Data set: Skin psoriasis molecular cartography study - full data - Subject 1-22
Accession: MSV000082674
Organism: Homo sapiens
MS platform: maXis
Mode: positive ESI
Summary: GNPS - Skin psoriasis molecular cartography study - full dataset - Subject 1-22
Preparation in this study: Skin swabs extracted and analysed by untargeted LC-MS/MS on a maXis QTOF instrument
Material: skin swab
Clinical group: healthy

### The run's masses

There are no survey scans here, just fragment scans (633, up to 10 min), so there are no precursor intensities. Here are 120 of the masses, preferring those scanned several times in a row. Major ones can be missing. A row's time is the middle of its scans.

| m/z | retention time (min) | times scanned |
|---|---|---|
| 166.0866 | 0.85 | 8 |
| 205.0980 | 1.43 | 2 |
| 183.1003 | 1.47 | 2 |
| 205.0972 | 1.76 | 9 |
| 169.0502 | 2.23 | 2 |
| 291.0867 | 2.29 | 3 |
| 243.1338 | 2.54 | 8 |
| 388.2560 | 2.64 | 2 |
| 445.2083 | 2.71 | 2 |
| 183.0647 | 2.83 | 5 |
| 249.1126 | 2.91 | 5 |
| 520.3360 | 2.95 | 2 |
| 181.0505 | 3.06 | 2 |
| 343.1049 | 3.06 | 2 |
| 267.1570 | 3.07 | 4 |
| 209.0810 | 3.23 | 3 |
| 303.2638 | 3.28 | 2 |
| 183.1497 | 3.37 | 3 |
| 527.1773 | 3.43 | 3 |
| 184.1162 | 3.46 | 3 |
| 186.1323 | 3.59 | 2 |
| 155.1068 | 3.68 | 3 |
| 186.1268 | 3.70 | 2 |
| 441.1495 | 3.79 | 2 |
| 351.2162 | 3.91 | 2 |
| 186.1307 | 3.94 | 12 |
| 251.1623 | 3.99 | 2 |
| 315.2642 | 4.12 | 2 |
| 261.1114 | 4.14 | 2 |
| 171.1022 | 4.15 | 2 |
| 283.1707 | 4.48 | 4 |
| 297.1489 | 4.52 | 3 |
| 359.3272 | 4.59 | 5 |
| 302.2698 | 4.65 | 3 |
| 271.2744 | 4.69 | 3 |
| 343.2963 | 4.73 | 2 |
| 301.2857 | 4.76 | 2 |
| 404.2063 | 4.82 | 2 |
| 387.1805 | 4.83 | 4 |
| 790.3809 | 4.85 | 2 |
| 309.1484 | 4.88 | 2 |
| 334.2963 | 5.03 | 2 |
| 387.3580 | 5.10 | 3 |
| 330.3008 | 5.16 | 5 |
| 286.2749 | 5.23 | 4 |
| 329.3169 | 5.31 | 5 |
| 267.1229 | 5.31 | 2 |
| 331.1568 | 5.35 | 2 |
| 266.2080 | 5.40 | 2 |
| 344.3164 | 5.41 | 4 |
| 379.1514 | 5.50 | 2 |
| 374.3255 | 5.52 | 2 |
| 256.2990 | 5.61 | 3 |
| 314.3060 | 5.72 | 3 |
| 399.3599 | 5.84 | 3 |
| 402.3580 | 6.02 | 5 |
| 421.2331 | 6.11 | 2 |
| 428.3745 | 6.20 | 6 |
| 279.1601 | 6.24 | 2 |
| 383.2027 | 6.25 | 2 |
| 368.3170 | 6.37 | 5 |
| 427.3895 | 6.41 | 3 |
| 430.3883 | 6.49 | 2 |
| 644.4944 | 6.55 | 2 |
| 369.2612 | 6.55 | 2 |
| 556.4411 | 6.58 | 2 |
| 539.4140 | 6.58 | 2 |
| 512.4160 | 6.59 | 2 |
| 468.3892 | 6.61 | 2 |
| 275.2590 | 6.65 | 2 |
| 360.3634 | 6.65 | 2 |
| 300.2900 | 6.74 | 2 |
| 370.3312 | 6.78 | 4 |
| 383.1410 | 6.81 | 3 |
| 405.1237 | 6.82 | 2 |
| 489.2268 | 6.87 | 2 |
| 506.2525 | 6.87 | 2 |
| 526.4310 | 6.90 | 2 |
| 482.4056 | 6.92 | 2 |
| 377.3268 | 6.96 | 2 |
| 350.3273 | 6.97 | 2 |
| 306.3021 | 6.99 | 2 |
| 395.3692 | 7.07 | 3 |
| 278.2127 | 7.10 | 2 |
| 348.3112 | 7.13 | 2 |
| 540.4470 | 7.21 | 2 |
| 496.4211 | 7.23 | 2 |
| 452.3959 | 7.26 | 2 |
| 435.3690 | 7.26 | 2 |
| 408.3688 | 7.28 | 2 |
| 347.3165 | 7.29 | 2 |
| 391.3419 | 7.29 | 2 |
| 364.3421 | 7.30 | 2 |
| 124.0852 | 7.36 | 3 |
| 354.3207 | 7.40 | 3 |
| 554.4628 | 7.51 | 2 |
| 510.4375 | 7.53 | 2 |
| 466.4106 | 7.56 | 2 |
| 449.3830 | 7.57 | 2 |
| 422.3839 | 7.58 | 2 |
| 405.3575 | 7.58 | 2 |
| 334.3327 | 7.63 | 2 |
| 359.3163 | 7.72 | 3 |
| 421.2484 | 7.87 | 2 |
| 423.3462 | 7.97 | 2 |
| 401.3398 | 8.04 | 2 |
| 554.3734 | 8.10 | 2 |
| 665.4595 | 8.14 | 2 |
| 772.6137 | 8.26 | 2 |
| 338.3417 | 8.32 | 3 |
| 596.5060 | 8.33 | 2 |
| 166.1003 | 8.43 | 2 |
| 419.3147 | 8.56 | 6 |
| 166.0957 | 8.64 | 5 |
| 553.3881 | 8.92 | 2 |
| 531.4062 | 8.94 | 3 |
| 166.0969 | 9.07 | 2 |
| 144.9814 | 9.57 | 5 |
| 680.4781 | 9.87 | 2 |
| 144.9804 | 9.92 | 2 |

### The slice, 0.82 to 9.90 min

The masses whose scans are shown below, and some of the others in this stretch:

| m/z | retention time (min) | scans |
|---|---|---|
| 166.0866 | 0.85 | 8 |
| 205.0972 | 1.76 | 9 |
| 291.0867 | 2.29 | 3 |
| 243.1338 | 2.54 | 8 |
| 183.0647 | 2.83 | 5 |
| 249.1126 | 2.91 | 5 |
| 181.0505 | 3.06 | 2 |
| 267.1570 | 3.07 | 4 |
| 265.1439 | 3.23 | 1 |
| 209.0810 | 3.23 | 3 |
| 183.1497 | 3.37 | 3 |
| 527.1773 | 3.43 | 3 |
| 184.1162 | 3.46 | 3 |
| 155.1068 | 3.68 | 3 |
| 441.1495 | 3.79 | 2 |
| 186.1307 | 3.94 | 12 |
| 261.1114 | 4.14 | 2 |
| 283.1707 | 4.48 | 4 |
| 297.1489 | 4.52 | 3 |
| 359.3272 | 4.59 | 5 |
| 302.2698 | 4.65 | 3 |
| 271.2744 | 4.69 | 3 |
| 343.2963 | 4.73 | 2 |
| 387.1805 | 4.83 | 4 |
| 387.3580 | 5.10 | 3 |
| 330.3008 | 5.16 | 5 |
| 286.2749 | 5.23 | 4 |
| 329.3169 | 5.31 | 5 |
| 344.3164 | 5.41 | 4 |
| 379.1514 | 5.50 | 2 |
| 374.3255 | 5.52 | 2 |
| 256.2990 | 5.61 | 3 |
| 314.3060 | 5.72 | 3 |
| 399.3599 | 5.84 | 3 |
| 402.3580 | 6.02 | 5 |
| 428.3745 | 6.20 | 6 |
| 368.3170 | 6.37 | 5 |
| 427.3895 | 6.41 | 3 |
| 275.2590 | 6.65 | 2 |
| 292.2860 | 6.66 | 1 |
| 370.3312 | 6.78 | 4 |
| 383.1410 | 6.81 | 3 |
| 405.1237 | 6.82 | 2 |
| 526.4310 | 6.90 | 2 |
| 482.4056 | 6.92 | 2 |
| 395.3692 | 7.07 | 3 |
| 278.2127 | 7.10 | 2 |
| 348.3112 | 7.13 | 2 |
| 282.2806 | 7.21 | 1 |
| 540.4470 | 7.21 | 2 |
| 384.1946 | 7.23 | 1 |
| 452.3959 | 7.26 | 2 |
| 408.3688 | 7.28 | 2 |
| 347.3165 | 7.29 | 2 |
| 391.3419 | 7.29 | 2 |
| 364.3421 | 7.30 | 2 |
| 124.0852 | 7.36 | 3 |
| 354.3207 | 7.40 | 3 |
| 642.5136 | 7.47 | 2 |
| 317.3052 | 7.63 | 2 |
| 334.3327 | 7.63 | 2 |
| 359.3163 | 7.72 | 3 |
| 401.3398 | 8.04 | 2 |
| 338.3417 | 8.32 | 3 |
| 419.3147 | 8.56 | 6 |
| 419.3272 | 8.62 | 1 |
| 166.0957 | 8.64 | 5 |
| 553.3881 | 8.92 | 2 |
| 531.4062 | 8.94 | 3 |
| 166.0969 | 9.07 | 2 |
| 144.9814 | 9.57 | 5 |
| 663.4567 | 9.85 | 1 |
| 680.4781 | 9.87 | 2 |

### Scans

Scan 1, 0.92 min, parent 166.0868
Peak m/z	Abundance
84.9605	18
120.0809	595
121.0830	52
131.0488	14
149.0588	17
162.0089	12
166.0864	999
Phenylalanine, NC(Cc1ccccc1)C(=O)O; C9H11NO2, [M+H]+. No standard was run. Confidence 0.92. Class: Carboxylic acids and derivatives.
Peaks: 120.0809 C8H10N+ phenylalanine immonium | 166.0864 C9H12NO2+ precursor
Chance of each structure for C9H11NO2 [M+H]+: Phenylalanine, NC(Cc1ccccc1)C(=O)O 0.92 | other 0.08

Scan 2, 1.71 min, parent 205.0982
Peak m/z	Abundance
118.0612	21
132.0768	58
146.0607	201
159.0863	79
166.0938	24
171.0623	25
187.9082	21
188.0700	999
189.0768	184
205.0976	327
[M+H]+ of Tryptophan (C11H12N2O2); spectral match. NC(Cc1c[nH]c2ccccc12)C(=O)O Ambiguous: O=C(O)CNCc1c[nH]c2ccccc12 fits too. Compound class: Organoheterocyclic compounds > Indoles and derivatives.
Peaks: 146.0607 C9H8NO+ | 188.0700 C11H10NO2+ | 205.0976 C11H13N2O2+ precursor

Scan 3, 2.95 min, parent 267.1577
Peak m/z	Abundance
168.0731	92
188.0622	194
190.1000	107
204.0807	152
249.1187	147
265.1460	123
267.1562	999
Ion formula probably C13H24NaO4+. A better scan would help confirm this.

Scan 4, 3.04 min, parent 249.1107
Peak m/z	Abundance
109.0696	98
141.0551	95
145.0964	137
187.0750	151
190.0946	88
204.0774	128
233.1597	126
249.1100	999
Ion formula probably C14H17O4+. A better scan would help confirm this.

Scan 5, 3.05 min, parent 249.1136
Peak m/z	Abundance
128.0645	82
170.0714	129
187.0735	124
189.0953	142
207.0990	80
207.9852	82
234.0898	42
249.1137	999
Composition C14H17O4+; not identified further. A better scan would help confirm this.

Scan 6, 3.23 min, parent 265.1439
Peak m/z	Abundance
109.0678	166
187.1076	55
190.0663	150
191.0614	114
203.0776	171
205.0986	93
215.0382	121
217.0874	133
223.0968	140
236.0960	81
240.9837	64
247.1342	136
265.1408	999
Ion formula probably C15H21O4+. Another ion of the same compound would help confirm this.

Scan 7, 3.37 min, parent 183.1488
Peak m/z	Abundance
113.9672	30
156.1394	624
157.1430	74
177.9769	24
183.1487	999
Likely formula C10H18N2O ([M+H]+, ion C10H19N2O+). Confidence 0.96.
Peaks: 156.1394 C9H18NO+ | 183.1487 C10H19N2O+ precursor

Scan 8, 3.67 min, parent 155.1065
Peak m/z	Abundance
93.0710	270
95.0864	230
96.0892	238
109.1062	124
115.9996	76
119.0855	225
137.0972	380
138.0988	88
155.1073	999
Likely formula C9H14O2 ([M+H]+, ion C9H15O2+). Confidence 0.96.
Peaks: 93.0710 C7H9+ | 95.0864 C7H11+ | 119.0855 C9H11+ | 137.0972 C9H13O+ | 155.1073 C9H15O2+ precursor
Chance of each structure for C9H14O2 [M+H]+: Octahydrocoumarin, trans-(-)-, O=C1CCC2CCCCC2O1 0.33 | 3-methyl-2-oxabicyclo[3.3.1]nonan-7-one, CC1CC2CC(=O)CC(C2)O1 0.06 | 2-methyl-3,3a,4,5,7,7a-hexahydro-2H-1-benzofuran-6-one, CC1CC2CCC(=O)CC2O1 0.03 | other 0.58

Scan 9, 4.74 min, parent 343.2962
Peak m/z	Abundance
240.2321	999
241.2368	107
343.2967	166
Composition C19H39N2O3+; not identified further. Confidence 1.00. Class: Carboxylic acids and derivatives.
Peaks: 240.2321 C15H30NO+ | 343.2967 C19H39N2O3+ precursor

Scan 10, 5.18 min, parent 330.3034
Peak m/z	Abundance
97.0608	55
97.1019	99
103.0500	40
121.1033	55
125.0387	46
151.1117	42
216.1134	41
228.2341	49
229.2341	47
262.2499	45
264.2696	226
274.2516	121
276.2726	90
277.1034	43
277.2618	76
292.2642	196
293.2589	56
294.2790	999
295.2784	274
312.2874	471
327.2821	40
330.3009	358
Likely formula C19H39NO3 ([M+H]+, ion C19H40NO3+). Confidence 0.93.
Peaks: 97.1019 C7H13+ | 151.1117 C10H15O+ | 264.2696 C18H34N+ | 294.2790 C19H36NO+ | 312.2874 C19H38NO2+ | 330.3009 C19H40NO3+ precursor

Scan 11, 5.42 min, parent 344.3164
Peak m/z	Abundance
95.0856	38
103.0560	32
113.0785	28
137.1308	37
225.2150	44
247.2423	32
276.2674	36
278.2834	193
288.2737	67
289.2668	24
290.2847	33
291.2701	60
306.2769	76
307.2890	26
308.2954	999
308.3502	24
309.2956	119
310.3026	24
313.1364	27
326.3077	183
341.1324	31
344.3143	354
Likely formula C20H41NO3 ([M+H]+, ion C20H42NO3+). Confidence 0.93.
Peaks: 278.2834 C19H36N+ | 291.2701 C20H35O+ | 308.2954 C20H38NO+ | 344.3143 C20H42NO3+ precursor

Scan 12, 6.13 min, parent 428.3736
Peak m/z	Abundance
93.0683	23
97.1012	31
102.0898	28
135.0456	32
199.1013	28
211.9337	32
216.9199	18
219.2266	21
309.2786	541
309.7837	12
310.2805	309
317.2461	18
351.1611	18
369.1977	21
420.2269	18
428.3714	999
Composition C25H50NO4+; not identified further. Confidence 0.91.
Peaks: 97.1012 C7H13+ | 309.2786 C20H37O2+ | 428.3714 C25H50NO4+ precursor

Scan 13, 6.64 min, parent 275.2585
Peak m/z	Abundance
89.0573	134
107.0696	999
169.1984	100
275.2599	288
[M+H]+ of C16H34O3; probably 2-(2-dodecoxyethoxy)ethanol, CCCCCCCCCCCCOCCOCCO or a near isomer. Confidence 0.80. Class: Organooxygen compounds.
Peaks: 107.0696 C4H11O3+ | 275.2599 C16H35O3+ precursor

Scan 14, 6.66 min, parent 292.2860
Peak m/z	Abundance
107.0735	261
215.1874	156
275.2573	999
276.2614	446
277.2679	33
Elutes with scan 13, and together they fit one molecule, C16H34O3, as [M+H]+ there and [M+NH4]+ here. So this ion is probably C16H38NO3+.
Peaks: 275.2573 C16H35O3+
Chance of each structure for C16H34O3 [M+NH4]+: 2-(2-dodecoxyethoxy)ethanol, CCCCCCCCCCCCOCCOCCO 0.46 | 2-[2-(10-methylundecoxy)ethoxy]ethanol, CC(C)CCCCCCCCCOCCOCCO 0.03 | other 0.51

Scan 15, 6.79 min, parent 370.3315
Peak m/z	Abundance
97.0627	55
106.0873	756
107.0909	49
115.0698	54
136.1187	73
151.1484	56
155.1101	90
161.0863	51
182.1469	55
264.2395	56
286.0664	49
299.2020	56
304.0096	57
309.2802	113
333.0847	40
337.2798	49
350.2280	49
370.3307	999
Composition C22H44NO3+; not identified further. Confidence 0.97.
Peaks: 106.0873 C4H12NO2+ | 151.1484 C11H19+ | 309.2802 C20H37O2+ | 370.3307 C22H44NO3+ precursor

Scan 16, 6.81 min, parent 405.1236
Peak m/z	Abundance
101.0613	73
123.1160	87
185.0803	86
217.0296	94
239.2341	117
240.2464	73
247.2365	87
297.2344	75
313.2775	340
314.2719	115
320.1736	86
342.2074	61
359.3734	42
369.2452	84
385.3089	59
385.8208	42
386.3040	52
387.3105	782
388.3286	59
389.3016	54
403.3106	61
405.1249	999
Ion formula probably C22H23NaO4P+. Another ion of the same compound would help confirm this. Some main peaks are unassigned, so the spectrum may be mixed.

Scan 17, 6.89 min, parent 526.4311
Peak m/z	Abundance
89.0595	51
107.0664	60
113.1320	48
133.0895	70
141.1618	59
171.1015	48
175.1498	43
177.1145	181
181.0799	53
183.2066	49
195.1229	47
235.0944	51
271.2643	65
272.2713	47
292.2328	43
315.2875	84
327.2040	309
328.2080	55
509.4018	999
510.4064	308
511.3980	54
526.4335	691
Likely formula C27H56O8 ([M+NH4]+, ion C27H60NO8+). Confidence 0.93. Class: Organooxygen compounds.
Peaks: 113.1320 C8H17+ | 171.1015 C9H15O3+ | 195.1229 C8H19O5+ | 271.2643 C17H35O2+ | 509.4018 C27H57O8+ | 526.4335 C27H60NO8+ precursor
Chance of each structure for C27H56O8 [M+NH4]+: CC(C)CCCCCCCCCCOCCOCCOCCOCCOCCOCCOCCO 0.16 | CCCCCCCCCCCCCOCCOCCOCCOCCOCCOCCOCCO 0.13 | other 0.71

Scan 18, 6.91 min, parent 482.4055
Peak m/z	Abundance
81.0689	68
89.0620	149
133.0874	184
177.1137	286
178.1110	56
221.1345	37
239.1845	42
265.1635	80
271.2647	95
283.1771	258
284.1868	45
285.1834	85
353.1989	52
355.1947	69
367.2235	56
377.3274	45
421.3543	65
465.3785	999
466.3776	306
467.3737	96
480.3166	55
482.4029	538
Composition C25H56NO7+; not identified further. Confidence 0.94. Class: Organooxygen compounds.
Peaks: 81.0689 C6H9+ | 265.1635 C12H25O6+ | 283.1771 C12H27O7+ | 377.3274 C21H45O5+ | 421.3543 C23H49O6+ | 465.3785 C25H53O7+ | 482.4029 C25H56NO7+ precursor

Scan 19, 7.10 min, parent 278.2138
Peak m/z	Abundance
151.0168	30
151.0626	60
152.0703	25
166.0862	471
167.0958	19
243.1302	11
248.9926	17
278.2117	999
2-Ethylhexyl 4-(dimethylamino)benzoate, CCCCC(CC)COC(=O)c1ccc(N(C)C)cc1; C17H27NO2, [M+H]+. No standard was run. Confidence 0.93. Class: Benzene and substituted derivatives.
Peaks: 151.0626 C8H9NO2+• | 152.0703 C8H10NO2+ | 166.0862 C9H12NO2+ (piece *OC(=O)c1ccc(N(C)C)cc1) | 278.2117 C17H28NO2+ precursor
Chance of each structure for C17H27NO2 [M+H]+: 2-Ethylhexyl 4-(dimethylamino)benzoate, CCCCC(CC)COC(=O)c1ccc(N(C)C)cc1 0.93 | other 0.07

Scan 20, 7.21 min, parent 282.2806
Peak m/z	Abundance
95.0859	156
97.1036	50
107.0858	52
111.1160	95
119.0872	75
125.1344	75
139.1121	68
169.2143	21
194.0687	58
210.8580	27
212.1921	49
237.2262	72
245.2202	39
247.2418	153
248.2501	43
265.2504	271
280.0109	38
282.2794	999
Composition C18H36NO+; not identified further. Confidence 0.96.
Peaks: 95.0859 C7H11+ | 107.0858 C8H11+ | 111.1160 C8H15+ | 139.1121 C9H15O+ | 247.2418 C18H31+ | 265.2504 C18H33O+ | 282.2794 C18H36NO+ precursor

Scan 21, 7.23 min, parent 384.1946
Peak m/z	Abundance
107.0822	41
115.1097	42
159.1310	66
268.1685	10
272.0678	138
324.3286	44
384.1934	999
Likely Octocrylene, CCCCC(CC)COC(=O)C(C#N)=C(c1ccccc1)c1ccccc1 (C24H27NO2, [M+Na]+). Confidence 0.81. Class: Benzene and substituted derivatives. Another ion of the same compound would help confirm this.
Peaks: 272.0678 C16H11NNaO2+ | 384.1934 C24H27NNaO2+ precursor

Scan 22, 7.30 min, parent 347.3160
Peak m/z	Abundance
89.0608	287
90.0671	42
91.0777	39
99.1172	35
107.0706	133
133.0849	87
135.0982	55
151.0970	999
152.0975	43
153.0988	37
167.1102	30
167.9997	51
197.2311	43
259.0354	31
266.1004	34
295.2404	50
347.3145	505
[M+H]+ of C20H42O4; probably 2-[2-(2-tetradecoxyethoxy)ethoxy]ethanol, CCCCCCCCCCCCCCOCCOCCOCCO or a near isomer. Confidence 0.71. Class: Organooxygen compounds.
Peaks: 107.0706 C4H11O3+ | 151.0970 C6H15O4+ | 347.3145 C20H43O4+ precursor

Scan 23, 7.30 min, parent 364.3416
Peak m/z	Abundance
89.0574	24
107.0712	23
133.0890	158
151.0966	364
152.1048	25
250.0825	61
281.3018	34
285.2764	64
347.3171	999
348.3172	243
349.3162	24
Comes out with scan 22, and the two masses fit one molecule, C20H42O4, as [M+H]+ there and [M+NH4]+ here. The ion is then C20H46NO4+.
Peaks: 151.0966 C6H15O4+ | 285.2764 C18H37O2+ | 347.3171 C20H43O4+
Chance of each structure for C20H42O4 [M+NH4]+: 2-[2-(2-tetradecoxyethoxy)ethoxy]ethanol, CCCCCCCCCCCCCCOCCOCCOCCO 0.47 | other 0.53

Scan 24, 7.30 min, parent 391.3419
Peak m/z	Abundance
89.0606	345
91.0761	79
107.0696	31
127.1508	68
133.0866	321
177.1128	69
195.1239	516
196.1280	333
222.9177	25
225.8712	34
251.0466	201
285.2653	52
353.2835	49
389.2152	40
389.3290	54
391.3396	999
Likely formula C22H46O5 ([M+H]+, ion C22H47O5+). Confidence 0.92. Class: Organooxygen compounds.
Peaks: 91.0761 C4H11O2+ | 107.0696 C4H11O3+ | 195.1239 C8H19O5+ | 391.3396 C22H47O5+ precursor
Chance of each structure for C22H46O5 [M+H]+: 2-[2-[2-(2-tetradecoxyethoxy)ethoxy]ethoxy]ethanol, CCCCCCCCCCCCCCOCCOCCOCCOCCO 0.48 | other 0.52

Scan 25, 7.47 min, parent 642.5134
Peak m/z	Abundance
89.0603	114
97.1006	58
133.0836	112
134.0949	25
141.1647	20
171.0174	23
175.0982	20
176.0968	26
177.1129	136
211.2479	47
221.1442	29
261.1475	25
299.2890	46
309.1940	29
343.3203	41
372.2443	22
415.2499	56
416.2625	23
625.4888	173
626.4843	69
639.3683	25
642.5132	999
Composition C33H72NO10+; not identified further. Confidence 0.97. Class: Organooxygen compounds.
Peaks: 89.0603 C4H9O2+ | 97.1006 C7H13+ | 141.1647 C10H21+ | 175.0982 C11H13NO+• | 177.1129 C8H17O4+ | 261.1475 C16H21O3+ | 309.1940 C17H27NO4+• | 343.3203 C21H43O3+ | 625.4888 C33H69O10+ | 626.4843 C32H68NO10+ | 642.5132 C33H72NO10+ precursor

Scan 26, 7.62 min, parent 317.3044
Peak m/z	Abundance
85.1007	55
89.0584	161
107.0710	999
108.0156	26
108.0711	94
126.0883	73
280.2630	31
Likely formula C19H40O3 ([M+H]+, ion C19H41O3+). Confidence 0.98.
Peaks: 85.1007 C6H13+ | 107.0710 C4H11O3+
Chance of each structure for C19H40O3 [M+H]+: 2-(2-pentadecoxyethoxy)ethanol, CCCCCCCCCCCCCCCOCCOCCO 0.50 | 2-[2-(3,7,11-trimethyldodecoxy)ethoxy]ethanol, CC(C)CCCC(C)CCCC(C)CCOCCOCCO 0.04 | other 0.46

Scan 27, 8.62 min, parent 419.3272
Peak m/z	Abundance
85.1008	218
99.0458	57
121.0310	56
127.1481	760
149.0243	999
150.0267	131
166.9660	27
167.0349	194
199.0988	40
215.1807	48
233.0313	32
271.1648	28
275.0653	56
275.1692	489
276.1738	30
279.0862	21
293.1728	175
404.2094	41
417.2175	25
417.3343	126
Fragments with one fitting formula: 127.1481 C9H19+, 85.1008 C6H13+.

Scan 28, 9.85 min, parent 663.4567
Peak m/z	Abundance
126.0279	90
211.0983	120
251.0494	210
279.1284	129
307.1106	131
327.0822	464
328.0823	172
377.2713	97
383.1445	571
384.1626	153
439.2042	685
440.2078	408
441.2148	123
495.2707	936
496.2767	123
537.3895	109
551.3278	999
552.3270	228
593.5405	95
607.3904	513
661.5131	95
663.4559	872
[M+H]+ of C42H63O4P; best candidate, uncertain: Tris(2,4-di-tert-butylphenyl)phosphate, CC(C)(C)c1ccc(OP(=O)(Oc2ccc(C(C)(C)C)cc2C(C)(C)C)Oc2ccc(C(C)(C)C)cc2C(C)(C)C)c(C(C)(C)C)c1. Confidence 0.62. Class: Organic phosphoric acids and derivatives.
Peaks: 439.2042 C26H32O4P+ | 440.2078 C26H33O4P+• | 551.3278 C34H48O4P+ | 607.3904 C38H56O4P+ | 663.4559 C42H64O4P+ precursor
Chance of each structure for C42H63O4P [M+H]+: Tris(2,4-di-tert-butylphenyl)phosphate, CC(C)(C)c1ccc(OP(=O)(Oc2ccc(C(C)(C)C)cc2C(C)(C)C)Oc2ccc(C(C)(C)C)cc2C(C)(C)C)c(C(C)(C)C)c1 0.62 | other 0.38

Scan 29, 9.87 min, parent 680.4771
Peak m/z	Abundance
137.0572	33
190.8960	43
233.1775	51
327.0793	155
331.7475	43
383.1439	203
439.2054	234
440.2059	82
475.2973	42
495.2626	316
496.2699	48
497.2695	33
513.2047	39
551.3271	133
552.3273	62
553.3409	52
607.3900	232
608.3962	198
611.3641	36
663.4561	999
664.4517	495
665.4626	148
Comes out with scan 28, and together they fit one molecule, C42H63O4P, as [M+H]+ there and [M+NH4]+ here. The ion is then C42H67NO4P+.
Peaks: 439.2054 C26H32O4P+ | 475.2973 C28H44O4P+ | 495.2626 C30H40O4P+ | 551.3271 C34H48O4P+ | 552.3273 C33H47NO4P+ | 553.3409 C34H50O4P+ | 607.3900 C38H56O4P+ | 608.3962 C38H57O4P+• | 663.4561 C42H64O4P+ | 664.4517 C41H63NO4P+

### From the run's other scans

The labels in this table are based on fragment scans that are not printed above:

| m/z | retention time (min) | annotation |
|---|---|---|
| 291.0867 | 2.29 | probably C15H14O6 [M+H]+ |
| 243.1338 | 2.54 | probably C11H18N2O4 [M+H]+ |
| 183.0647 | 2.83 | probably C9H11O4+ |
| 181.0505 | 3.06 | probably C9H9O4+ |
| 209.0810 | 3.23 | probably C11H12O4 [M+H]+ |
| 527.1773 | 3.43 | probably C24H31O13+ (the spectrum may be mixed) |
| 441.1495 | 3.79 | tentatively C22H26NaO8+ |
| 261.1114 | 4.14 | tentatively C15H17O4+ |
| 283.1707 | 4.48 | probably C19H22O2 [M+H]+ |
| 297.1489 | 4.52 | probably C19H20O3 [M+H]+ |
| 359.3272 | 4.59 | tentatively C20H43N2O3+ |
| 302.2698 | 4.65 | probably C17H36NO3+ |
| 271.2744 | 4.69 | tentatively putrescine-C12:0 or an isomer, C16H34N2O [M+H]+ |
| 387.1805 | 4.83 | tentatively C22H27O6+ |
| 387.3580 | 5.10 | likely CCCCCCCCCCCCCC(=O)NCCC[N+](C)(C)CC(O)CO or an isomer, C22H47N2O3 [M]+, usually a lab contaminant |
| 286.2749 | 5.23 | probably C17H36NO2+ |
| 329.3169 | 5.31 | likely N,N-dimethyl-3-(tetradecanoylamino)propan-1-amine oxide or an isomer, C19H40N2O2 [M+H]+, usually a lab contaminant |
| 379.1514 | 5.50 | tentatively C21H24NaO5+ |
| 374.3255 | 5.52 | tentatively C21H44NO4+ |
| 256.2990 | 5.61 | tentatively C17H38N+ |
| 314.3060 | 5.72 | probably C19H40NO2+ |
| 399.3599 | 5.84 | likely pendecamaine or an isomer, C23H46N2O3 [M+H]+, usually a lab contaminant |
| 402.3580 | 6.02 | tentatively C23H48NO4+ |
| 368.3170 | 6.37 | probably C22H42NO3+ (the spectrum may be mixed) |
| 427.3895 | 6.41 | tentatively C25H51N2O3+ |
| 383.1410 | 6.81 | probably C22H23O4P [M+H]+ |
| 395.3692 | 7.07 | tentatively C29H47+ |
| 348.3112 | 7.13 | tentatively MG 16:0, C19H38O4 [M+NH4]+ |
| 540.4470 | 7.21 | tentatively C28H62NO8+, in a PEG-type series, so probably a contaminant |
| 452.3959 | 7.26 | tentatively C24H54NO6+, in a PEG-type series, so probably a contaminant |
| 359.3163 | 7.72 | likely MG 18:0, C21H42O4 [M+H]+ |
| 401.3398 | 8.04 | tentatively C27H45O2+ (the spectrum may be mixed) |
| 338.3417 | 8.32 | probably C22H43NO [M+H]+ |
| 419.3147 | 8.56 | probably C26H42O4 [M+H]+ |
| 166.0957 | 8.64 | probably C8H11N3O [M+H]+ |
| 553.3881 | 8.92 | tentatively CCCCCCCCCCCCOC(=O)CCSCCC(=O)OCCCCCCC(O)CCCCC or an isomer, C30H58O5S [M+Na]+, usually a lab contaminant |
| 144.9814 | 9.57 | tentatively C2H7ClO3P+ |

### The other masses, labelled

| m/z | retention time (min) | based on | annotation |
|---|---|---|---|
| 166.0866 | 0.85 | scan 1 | Phenylalanine, C9H11NO2 [M+H]+ |
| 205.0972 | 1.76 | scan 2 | putatively Tryptophan or an isomer, C11H12N2O2 [M+H]+ |
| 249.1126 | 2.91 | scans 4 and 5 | tentatively C14H17O4+ |
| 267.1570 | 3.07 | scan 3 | tentatively C13H24NaO4+ |
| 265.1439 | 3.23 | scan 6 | tentatively C15H21O4+ |
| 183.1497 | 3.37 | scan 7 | probably C10H18N2O [M+H]+ |
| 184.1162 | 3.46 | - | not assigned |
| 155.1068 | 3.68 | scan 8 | probably C9H14O2 [M+H]+ |
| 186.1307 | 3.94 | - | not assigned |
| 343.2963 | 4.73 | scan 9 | C19H39N2O3+ |
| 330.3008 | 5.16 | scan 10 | probably C19H39NO3 [M+H]+ |
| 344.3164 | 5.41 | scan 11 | probably C20H41NO3 [M+H]+ |
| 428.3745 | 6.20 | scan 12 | C25H50NO4+ |
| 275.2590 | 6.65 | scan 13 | likely 2-(2-dodecoxyethoxy)ethanol or an isomer, C16H34O3 [M+H]+, usually a lab contaminant |
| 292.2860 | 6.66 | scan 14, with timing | probably [M+NH4]+ of the molecule that gives 275.2590 (likely 2-(2-dodecoxyethoxy)ethanol or an isomer), usually a lab contaminant |
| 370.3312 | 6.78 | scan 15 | C22H44NO3+ |
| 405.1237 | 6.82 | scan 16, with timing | probably [M+Na]+ of the molecule that gives 383.1410 (C22H23O4P) |
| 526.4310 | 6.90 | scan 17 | probably C27H56O8 [M+NH4]+, in a PEG-type series, so probably a contaminant |
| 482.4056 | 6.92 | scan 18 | C25H56NO7+, in a PEG-type series, so probably a contaminant |
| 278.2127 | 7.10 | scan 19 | 2-Ethylhexyl 4-(dimethylamino)benzoate, C17H27NO2 [M+H]+ |
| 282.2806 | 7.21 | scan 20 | C18H36NO+ |
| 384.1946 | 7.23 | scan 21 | likely Octocrylene, C24H27NO2 [M+Na]+, usually a lab contaminant |
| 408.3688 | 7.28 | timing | probably [M+NH4]+ of the molecule that gives 391.3419 (C22H46O5), in a PEG-type series, so probably a contaminant |
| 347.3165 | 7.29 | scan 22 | likely 2-[2-(2-tetradecoxyethoxy)ethoxy]ethanol or an isomer, C20H42O4 [M+H]+, usually a lab contaminant |
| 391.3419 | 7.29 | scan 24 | probably C22H46O5 [M+H]+, in a PEG-type series, so probably a contaminant |
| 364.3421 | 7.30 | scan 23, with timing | probably [M+NH4]+ of the molecule that gives 347.3165 (likely 2-[2-(2-tetradecoxyethoxy)ethoxy]ethanol or an isomer), usually a lab contaminant |
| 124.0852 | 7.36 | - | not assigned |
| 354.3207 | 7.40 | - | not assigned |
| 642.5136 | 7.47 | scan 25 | C33H72NO10+, in a PEG-type series, so probably a contaminant |
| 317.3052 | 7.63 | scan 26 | probably C19H40O3 [M+H]+, in a PEG-type series, so probably a contaminant |
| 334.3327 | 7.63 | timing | probably [M+NH4]+ of the molecule that gives 317.3052 (C19H40O3), in a PEG-type series, so probably a contaminant |
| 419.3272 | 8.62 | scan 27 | not assigned |
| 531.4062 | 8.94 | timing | probably [M+H]+ of the molecule that gives 553.3881 (tentatively CCCCCCCCCCCCOC(=O)CCSCCC(=O)OCCCCCCC(O)CCCCC or an isomer), usually a lab contaminant |
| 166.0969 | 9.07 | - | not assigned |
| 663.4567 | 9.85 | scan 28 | tentatively Tris(2,4-di-tert-butylphenyl)phosphate, C42H63O4P [M+H]+, usually a lab contaminant |
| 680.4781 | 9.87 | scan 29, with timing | probably [M+NH4]+ of the molecule that gives 663.4567 (tentatively Tris(2,4-di-tert-butylphenyl)phosphate), usually a lab contaminant |

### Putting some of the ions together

- At 6.65 min, 2 masses probably come from one molecule, likely 2-(2-dodecoxyethoxy)ethanol or an isomer (C16H34O3), usually a lab contaminant: 275.2590 [M+H]+ and 292.2860 [M+NH4]+.
- At 6.81 min, 2 masses probably come from one molecule, C22H23O4P: 383.1410 [M+H]+ and 405.1237 [M+Na]+.
- At 7.29 min, 2 masses probably come from one molecule, likely 2-[2-(2-tetradecoxyethoxy)ethoxy]ethanol or an isomer (C20H42O4), usually a lab contaminant: 347.3165 [M+H]+ and 364.3421 [M+NH4]+.
- At 7.29 min, 2 masses probably come from one molecule, C22H46O5, in a PEG-type series, so probably a contaminant: 391.3419 [M+H]+ and 408.3688 [M+NH4]+.
- At 7.63 min, 2 masses probably come from one molecule, C19H40O3, in a PEG-type series, so probably a contaminant: 317.3052 [M+H]+ and 334.3327 [M+NH4]+.
- At 8.92 min, 2 masses probably come from one molecule, tentatively CCCCCCCCCCCCOC(=O)CCSCCC(=O)OCCCCCCC(O)CCCCC or an isomer (C30H58O5S), usually a lab contaminant: 553.3881 [M+Na]+ and 531.4062 [M+H]+.
- At 9.85 min, 2 masses probably come from one molecule, tentatively Tris(2,4-di-tert-butylphenyl)phosphate (C42H63O4P), usually a lab contaminant: 663.4567 [M+H]+ and 680.4781 [M+NH4]+.